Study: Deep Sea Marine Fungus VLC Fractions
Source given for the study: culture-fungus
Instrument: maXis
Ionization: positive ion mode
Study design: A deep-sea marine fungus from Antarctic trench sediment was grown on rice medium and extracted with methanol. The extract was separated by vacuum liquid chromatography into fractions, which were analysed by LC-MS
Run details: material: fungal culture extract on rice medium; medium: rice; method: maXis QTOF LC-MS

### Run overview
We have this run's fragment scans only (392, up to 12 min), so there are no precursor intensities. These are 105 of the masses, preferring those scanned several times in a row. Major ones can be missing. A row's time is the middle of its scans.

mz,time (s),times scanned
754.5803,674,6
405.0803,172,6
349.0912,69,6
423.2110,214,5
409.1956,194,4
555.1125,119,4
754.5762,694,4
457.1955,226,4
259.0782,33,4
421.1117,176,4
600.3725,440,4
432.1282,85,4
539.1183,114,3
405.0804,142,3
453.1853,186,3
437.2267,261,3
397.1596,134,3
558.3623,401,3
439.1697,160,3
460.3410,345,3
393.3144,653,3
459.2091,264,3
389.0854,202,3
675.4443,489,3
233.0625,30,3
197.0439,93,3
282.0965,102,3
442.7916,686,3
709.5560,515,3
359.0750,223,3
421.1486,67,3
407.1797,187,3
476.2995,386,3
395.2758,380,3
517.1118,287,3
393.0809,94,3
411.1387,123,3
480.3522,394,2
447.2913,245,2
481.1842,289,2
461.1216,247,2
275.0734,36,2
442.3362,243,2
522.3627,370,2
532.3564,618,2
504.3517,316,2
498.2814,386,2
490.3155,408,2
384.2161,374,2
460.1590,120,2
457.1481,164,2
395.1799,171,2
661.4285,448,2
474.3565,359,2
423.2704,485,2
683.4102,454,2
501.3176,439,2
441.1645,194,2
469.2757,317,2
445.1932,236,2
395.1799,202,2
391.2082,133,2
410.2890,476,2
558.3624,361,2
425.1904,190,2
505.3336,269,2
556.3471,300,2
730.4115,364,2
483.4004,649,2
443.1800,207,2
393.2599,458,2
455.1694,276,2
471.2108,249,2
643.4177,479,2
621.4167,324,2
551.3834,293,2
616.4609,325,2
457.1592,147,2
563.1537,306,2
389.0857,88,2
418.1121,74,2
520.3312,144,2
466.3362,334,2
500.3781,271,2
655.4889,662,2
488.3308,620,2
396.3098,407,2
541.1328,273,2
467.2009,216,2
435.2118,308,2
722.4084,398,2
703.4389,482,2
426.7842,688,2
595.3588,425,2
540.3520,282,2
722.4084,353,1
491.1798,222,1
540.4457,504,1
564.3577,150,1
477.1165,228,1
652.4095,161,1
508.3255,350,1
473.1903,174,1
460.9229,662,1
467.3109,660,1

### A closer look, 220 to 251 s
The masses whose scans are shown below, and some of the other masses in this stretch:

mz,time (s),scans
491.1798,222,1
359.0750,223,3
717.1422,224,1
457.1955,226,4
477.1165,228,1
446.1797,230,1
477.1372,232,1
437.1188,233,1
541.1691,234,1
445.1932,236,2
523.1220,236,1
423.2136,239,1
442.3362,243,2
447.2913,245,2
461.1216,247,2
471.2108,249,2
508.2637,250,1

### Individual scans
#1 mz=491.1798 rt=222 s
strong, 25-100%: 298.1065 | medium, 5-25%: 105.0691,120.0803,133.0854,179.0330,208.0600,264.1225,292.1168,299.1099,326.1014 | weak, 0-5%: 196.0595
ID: C27H27N2O7+; most likely C27H26N2O7 as [M+H]+. No structure assigned. (p = 0.70).
Peaks:
- 326.1014: C18H16NO5+ loss of C9H11NO2
- 298.1065: C17H16NO4+ loss of C10H11NO3
- 292.1168: C15H18NO5+ loss of C12H9NO2
- 264.1225: C14H18NO4+
- 208.0600: C10H10NO4+
- 196.0595: C9H10NO4+
- 120.0803: C8H10N+
- 105.0691: C8H9+

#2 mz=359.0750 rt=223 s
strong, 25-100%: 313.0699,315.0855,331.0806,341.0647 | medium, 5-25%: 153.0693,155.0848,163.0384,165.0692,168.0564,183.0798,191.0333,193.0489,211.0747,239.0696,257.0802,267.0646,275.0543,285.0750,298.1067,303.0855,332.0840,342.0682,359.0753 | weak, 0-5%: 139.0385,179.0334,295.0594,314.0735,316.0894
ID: The ion is C18H15O8+. (p = 1.00). Class: 2-arylbenzofuran flavonoids.
Peaks:
- 359.0753: C18H15O8+ precursor
- 341.0647: C18H13O7+ loss of H2O
- 331.0806: C17H15O7+ loss of CO
- 315.0855: C17H15O6+ loss of CO2
- 313.0699: C17H13O6+ loss of CH2O2
- 303.0855: C16H15O6+ loss of C2O2
- 295.0594: C17H11O5+ loss of CH2O2 + H2O
- 285.0750: C16H13O5+ loss of C2H2O3
- 275.0543: C14H11O6+ loss of C4H4O2
- 267.0646: C16H11O4+ loss of C2H4O4
- 257.0802: C15H13O4+ loss of C3H2O4
- 239.0696: C15H11O3+ loss of C3H4O5
- 211.0747: C14H11O2+ loss of C4H4O6
- 193.0489: C10H9O4+ loss of C8H6O4
- 191.0333: C10H7O4+ loss of C8H8O4
- 183.0798: C13H11O+ loss of C5H4O7
- 165.0692: C13H9+ loss of C5H6O8
- 163.0384: C9H7O3+ loss of C9H8O5
- 155.0848: C12H11+
- 153.0693: C12H9+
- 139.0385: C7H7O3+

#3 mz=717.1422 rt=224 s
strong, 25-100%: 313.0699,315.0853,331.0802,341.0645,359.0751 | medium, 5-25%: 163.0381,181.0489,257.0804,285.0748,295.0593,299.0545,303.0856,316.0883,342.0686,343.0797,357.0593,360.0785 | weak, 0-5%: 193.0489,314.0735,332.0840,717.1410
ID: The ion is C36H29O16+. (p = 0.90).
Peaks:
- 717.1410: C36H29O16+ precursor
- 359.0751: C18H15O8+
- 357.0593: C18H13O8+
- 343.0797: C18H15O7+
- 341.0645: C18H13O7+
- 331.0802: C17H15O7+
- 315.0853: C17H15O6+
- 313.0699: C17H13O6+
- 303.0856: C16H15O6+
- 299.0545: C16H11O6+
- 295.0593: C17H11O5+
- 285.0748: C16H13O5+
- 257.0804: C15H13O4+
- 193.0489: C10H9O4+
- 163.0381: C9H7O3+

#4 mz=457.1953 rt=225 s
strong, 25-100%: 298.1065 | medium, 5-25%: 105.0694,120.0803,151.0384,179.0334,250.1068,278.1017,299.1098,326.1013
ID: C24H29N2O7+; most likely C24H28N2O7 as [M+H]+. No structure assigned. (p = 0.87).
Peaks:
- 326.1013: C18H16NO5+ loss of C6H13NO2
- 298.1065: C17H16NO4+ loss of C7H13NO3
- 278.1017: C14H16NO5+ loss of C10H13NO2
- 250.1068: C13H16NO4+
- 151.0384: C8H7O3+
- 120.0803: C8H10N+
- 105.0694: C8H9+
Ranked candidates for C24H28N2O7 [M+H]+:
- Cc1c(O)c(O)c(O)c2c1C(=O)N(C(Cc1ccccc1)C(=O)NC(CC(C)C)C(=O)O)C2 (in silico): 0.11
- something else: 0.89

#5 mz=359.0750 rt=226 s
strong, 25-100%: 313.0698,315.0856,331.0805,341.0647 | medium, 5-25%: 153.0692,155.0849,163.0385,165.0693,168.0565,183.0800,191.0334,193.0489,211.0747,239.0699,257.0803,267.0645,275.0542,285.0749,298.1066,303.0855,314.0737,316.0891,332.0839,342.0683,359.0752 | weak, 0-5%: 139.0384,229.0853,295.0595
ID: The ion is C18H15O8+. (p = 1.00).
Peaks:
- 359.0752: C18H15O8+ precursor
- 341.0647: C18H13O7+ loss of H2O
- 331.0805: C17H15O7+ loss of CO
- 315.0856: C17H15O6+ loss of CO2
- 313.0698: C17H13O6+ loss of CH2O2
- 303.0855: C16H15O6+ loss of C2O2
- 295.0595: C17H11O5+ loss of CH2O2 + H2O
- 285.0749: C16H13O5+ loss of C2H2O3
- 275.0542: C14H11O6+ loss of C4H4O2
- 267.0645: C16H11O4+ loss of C2H4O4
- 257.0803: C15H13O4+ loss of C3H2O4
- 239.0699: C15H11O3+ loss of C3H4O5
- 229.0853: C14H13O3+ loss of C4H2O5
- 211.0747: C14H11O2+ loss of C4H4O6
- 193.0489: C10H9O4+ loss of C8H6O4
- 191.0334: C10H7O4+ loss of C8H8O4
- 183.0800: C13H11O+ loss of C5H4O7
- 165.0693: C13H9+ loss of C5H6O8
- 163.0385: C9H7O3+ loss of C9H8O5
- 155.0849: C12H11+
- 153.0692: C12H9+
- 139.0384: C7H7O3+

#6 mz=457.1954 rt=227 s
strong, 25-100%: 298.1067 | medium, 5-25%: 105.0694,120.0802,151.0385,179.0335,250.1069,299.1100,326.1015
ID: C24H29N2O7+; most likely C24H28N2O7 as [M+H]+. No structure assigned. (p = 0.89). Class: Carboxylic acids and derivatives.
Peaks:
- 326.1015: C18H16NO5+ loss of C6H13NO2
- 298.1067: C17H16NO4+ loss of C7H13NO3
- 250.1069: C13H16NO4+
- 151.0385: C8H7O3+
- 120.0802: C8H10N+
- 105.0694: C8H9+
Ranked candidates for C24H28N2O7 [M+H]+:
- Cc1c(O)c(O)c(O)c2c1C(=O)N(C(Cc1ccccc1)C(=O)NC(CC(C)C)C(=O)O)C2 (in silico): 0.11
- something else: 0.89

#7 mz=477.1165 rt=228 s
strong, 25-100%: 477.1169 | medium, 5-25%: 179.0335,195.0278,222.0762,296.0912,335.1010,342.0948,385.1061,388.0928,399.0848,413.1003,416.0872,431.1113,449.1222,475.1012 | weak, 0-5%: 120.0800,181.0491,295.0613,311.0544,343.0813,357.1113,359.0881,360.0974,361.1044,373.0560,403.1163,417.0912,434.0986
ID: Neutral losses: CO to 449.1222, CH2O2 to 431.1113, CH2O2 + H2O to 413.1003, C2H2O3 to 403.1163. Small ions: 120.0800 C8H10N+. Possible markers: 120.0800 (phenylalanine immonium).

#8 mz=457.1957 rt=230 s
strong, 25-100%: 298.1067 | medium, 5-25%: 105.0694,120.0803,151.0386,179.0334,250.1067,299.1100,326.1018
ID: C24H29N2O7+; most likely C24H28N2O7 as [M+H]+. No structure assigned. (p = 0.88).
Peaks:
- 326.1018: C18H16NO5+ loss of C6H13NO2
- 298.1067: C17H16NO4+ loss of C7H13NO3
- 250.1067: C13H16NO4+
- 151.0386: C8H7O3+
- 120.0803: C8H10N+
- 105.0694: C8H9+
Ranked candidates for C24H28N2O7 [M+H]+:
- Cc1c(O)c(O)c(O)c2c1C(=O)N(C(Cc1ccccc1)C(=O)NC(CC(C)C)C(=O)O)C2 (in silico): 0.11
- something else: 0.89

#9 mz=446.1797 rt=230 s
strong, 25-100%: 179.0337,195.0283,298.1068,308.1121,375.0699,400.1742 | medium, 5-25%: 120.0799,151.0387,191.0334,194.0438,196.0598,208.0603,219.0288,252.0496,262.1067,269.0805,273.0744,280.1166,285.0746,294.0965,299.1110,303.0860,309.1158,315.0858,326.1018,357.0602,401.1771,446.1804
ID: The ion is C23H28NO8+. (p = 0.96).
Peaks:
- 446.1804: C23H28NO8+ precursor
- 400.1742: C22H26NO6+ loss of CH2O2
- 326.1018: C18H16NO5+ loss of C5H12O3
- 315.0858: C17H15O6+ loss of C6H13NO2
- 308.1121: C15H18NO6+ loss of C8H10O2
- 303.0860: C16H15O6+ loss of C7H13NO2
- 298.1068: C17H16NO4+ loss of C6H12O4
- 294.0965: C14H16NO6+ loss of C9H12O2
- 285.0746: C16H13O5+ loss of C7H15NO3
- 280.1166: C14H18NO5+ loss of C9H10O3
- 273.0744: C15H13O5+ loss of C8H15NO3
- 269.0805: C16H13O4+ loss of C7H15NO4
- 262.1067: C14H16NO4+ loss of C9H12O4
- 252.0496: C11H10NO6+ loss of C12H18O2
- 219.0288: C11H7O5+
- 208.0603: C10H10NO4+
- 196.0598: C9H10NO4+
- 195.0283: C9H7O5+
- 194.0438: C9H8NO4+
- 191.0334: C10H7O4+
- 151.0387: C8H7O3+
- 120.0799: C8H10N+

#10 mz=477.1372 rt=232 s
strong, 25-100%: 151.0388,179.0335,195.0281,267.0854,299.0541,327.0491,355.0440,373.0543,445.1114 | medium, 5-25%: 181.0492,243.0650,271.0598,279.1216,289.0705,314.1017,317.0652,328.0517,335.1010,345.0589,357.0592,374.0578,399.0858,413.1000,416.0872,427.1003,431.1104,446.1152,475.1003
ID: C23H25O11+; most likely C23H24O11 as [M+H]+. No structure assigned. (p = 0.83).
Peaks:
- 445.1114: C22H21O10+ loss of CH4O
- 427.1003: C22H19O9+
- 373.0543: C18H13O9+ loss of C5H12O2
- 357.0592: C18H13O8+ loss of C5H12O3
- 345.0589: C17H13O8+ loss of C6H12O3
- 327.0491: C17H11O7+ loss of C6H14O4
- 317.0652: C16H13O7+ loss of C7H12O4
- 299.0541: C16H11O6+ loss of C7H14O5
- 289.0705: C15H13O6+ loss of C8H12O5
- 279.1216: C15H19O5+ loss of C8H6O6
- 271.0598: C15H11O5+
- 267.0854: C13H15O6+
- 243.0650: C14H11O4+
- 195.0281: C9H7O5+
- 151.0388: C8H7O3+

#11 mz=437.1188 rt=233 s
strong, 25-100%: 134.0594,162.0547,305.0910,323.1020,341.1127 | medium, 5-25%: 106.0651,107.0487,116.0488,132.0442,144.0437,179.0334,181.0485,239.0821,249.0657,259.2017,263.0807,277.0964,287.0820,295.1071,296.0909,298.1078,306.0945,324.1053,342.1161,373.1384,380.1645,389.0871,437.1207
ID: Small ions: 116.0488 C8H6N+, 107.0487 C7H7O+, 106.0651 C7H8N+.

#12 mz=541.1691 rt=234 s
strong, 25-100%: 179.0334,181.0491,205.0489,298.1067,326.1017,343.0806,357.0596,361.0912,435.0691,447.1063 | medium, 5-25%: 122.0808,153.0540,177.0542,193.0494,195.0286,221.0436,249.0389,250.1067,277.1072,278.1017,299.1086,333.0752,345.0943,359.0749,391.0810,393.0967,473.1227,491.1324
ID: Small ions: 153.0540 C8H9O3+, 122.0808 C4H12NO3+.

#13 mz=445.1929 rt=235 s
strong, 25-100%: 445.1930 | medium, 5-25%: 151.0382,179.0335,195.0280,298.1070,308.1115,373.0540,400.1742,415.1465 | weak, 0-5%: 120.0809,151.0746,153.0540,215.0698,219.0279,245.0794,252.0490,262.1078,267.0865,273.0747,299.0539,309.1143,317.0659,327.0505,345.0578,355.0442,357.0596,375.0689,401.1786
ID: Small ions: 153.0540 C8H9O3+, 120.0809 C8H10N+.

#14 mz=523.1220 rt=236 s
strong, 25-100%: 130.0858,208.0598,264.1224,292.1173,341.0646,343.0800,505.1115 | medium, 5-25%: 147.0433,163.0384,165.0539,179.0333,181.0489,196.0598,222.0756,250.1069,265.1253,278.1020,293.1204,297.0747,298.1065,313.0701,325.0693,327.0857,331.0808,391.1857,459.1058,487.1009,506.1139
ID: Tentative formulas, best first: C19H29N2O11P2+ 0.12. Neutral losses: H2O to 505.1115, 2 H2O to 487.1009, CH2O2 + H2O to 459.1058. Small ions: 130.0858 C6H12NO2+.

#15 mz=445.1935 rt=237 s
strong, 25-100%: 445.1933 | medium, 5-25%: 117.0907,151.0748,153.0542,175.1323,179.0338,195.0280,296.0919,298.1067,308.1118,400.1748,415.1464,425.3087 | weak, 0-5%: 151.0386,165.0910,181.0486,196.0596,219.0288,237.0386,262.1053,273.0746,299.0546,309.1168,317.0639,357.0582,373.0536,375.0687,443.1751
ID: Small ions: 153.0542 C8H9O3+, 117.0907 C6H13O2+.

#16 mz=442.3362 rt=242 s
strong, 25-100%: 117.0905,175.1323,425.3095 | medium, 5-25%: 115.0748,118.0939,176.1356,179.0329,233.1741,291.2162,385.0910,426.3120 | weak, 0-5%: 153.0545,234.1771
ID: Likely PPG (7), CC(O)COC(C)COC(C)COC(C)COC(C)COC(C)COC(C)CO (C21H44O8, [M+NH4]+). (p = 0.73).
Peaks:
- 425.3095: C21H45O8+ loss of NH3
- 233.1741: C12H25O4+
- 175.1323: C9H19O3+
- 153.0545: C8H9O3+
- 117.0905: C6H13O2+
- 115.0748: C6H11O2+
Ranked candidates for C21H44O8 [M+NH4]+:
- PPG (7), CC(O)COC(C)COC(C)COC(C)COC(C)COC(C)COC(C)CO: 0.73
- CC(O)COCC(C)OCC(C)OCC(C)OCC(C)OCC(C)OCC(C)O: 0.04
- something else: 0.23

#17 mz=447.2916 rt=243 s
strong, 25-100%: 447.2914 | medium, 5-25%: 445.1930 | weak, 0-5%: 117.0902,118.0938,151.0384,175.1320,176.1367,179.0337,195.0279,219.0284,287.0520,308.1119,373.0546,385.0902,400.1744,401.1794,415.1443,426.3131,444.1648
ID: Elutes with scan 16, and together they fit one molecule, C21H44O8, as [M+NH4]+ there and [M+Na]+ here. That would make the ion C21H44NaO8+.

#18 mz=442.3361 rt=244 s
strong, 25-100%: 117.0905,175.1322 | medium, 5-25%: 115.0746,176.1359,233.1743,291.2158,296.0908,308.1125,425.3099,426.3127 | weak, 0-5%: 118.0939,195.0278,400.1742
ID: Likely PPG (7), CC(O)COC(C)COC(C)COC(C)COC(C)COC(C)COC(C)CO (C21H44O8, [M+NH4]+). (p = 0.73).
Peaks:
- 425.3099: C21H45O8+ loss of NH3
- 233.1743: C12H25O4+
- 175.1322: C9H19O3+
- 117.0905: C6H13O2+
- 115.0746: C6H11O2+
Ranked candidates for C21H44O8 [M+NH4]+:
- PPG (7), CC(O)COC(C)COC(C)COC(C)COC(C)COC(C)COC(C)CO: 0.73
- CC(O)COCC(C)OCC(C)OCC(C)OCC(C)OCC(C)OCC(C)O: 0.04
- something else: 0.23

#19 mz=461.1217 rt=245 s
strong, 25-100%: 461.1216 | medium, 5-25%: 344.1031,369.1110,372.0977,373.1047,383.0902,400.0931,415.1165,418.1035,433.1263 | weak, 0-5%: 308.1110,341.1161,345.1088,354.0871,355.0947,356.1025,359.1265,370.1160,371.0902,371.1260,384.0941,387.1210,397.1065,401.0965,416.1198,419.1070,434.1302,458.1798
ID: Best ion formula, uncertain: C26H21O8+. (p = 0.84).
Peaks:
- 461.1216: C26H21O8+ precursor
- 433.1263: C25H21O7+ loss of CO
- 418.1035: C24H18O7+•
- 415.1165: C25H19O6+ loss of CH2O2
- 400.0931: C24H16O6+•
- 397.1065: C25H17O5+ loss of CH2O2 + H2O
- 387.1210: C24H19O5+ loss of C2H2O3
- 383.0902: C24H15O5+ loss of C2H6O3
- 373.1047: C23H17O5+ loss of C3H4O3
- 372.0977: C23H16O5+•
- 371.1260: C24H19O4+ loss of C2H2O4
- 371.0902: C23H15O5+ loss of C3H6O3
- 369.1110: C24H17O4+ loss of C2H4O4
- 359.1265: C23H19O4+ loss of C3H2O4
- 356.1025: C23H16O4+•
- 355.0947: C23H15O4+ loss of C3H6O4
- 354.0871: C23H14O4+•
- 344.1031: C22H16O4+•
- 341.1161: C23H17O3+ loss of C3H4O5

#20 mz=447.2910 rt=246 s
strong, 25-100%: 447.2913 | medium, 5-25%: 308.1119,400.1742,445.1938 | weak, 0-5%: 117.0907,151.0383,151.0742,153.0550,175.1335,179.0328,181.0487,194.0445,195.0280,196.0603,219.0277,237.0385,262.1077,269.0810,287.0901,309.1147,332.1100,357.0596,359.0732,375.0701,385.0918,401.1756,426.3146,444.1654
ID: Elutes with scan 16, and the two masses fit one molecule, C21H44O8, as [M+NH4]+ there and [M+Na]+ here. The ion is then C21H44NaO8+.

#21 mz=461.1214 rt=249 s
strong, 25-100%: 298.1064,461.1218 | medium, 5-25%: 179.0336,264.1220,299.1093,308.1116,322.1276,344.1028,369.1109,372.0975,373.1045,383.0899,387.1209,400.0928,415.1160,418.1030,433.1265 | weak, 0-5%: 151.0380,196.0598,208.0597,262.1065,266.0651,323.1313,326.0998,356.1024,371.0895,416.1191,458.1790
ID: Tentative formulas, best first: C18H25N2O10S+ 0.66. If right, neutral C18H24N2O10S, [M+H]+. If C18H25N2O10S+: fragments: 433.1265 C17H25N2O9S+, 415.1160 C17H23N2O8S+, 387.1209 C16H23N2O7S+, 383.0899 C16H19N2O7S+, 373.1045 C15H21N2O7S+, 371.0895 C15H19N2O7S+, 369.1109 C16H21N2O6S+, 322.1276 C16H20NO6+, 308.1116 C15H18NO6+, 298.1064 C17H16NO4+, 266.0651 C12H12NO6+, 264.1220 C14H18NO4+, 262.1065 C14H16NO4+, 208.0597 C10H10NO4+, 196.0598 C9H10NO4+, 151.0380 C8H7O3+. Neutral losses: CO to 433.1265, CH2O2 to 415.1160, C2H2O3 to 387.1209.

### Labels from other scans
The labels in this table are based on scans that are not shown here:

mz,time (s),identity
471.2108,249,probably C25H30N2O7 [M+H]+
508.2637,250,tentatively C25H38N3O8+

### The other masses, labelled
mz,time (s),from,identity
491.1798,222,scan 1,probably C27H26N2O7 [M+H]+
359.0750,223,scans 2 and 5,C18H15O8+
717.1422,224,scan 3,C36H29O16+
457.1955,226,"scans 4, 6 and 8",probably C24H28N2O7 [M+H]+
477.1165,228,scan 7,unlabelled
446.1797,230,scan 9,C23H28NO8+
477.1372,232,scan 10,probably C23H24O11 [M+H]+
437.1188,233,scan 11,unlabelled
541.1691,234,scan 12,unlabelled
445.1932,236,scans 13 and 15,unlabelled
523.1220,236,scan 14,unlabelled
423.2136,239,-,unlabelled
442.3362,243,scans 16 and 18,"likely PPG (7), C21H44O8 [M+NH4]+, usually a lab contaminant"
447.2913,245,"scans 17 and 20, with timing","probably [M+Na]+ of the molecule that gives 442.3362 (likely PPG (7)), usually a lab contaminant"
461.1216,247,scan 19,tentatively C26H21O8+

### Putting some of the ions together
- At 243 s, 2 masses probably come from one molecule, likely PPG (7) (C21H44O8), usually a lab contaminant: 442.3362 [M+NH4]+ and 447.2913 [M+Na]+.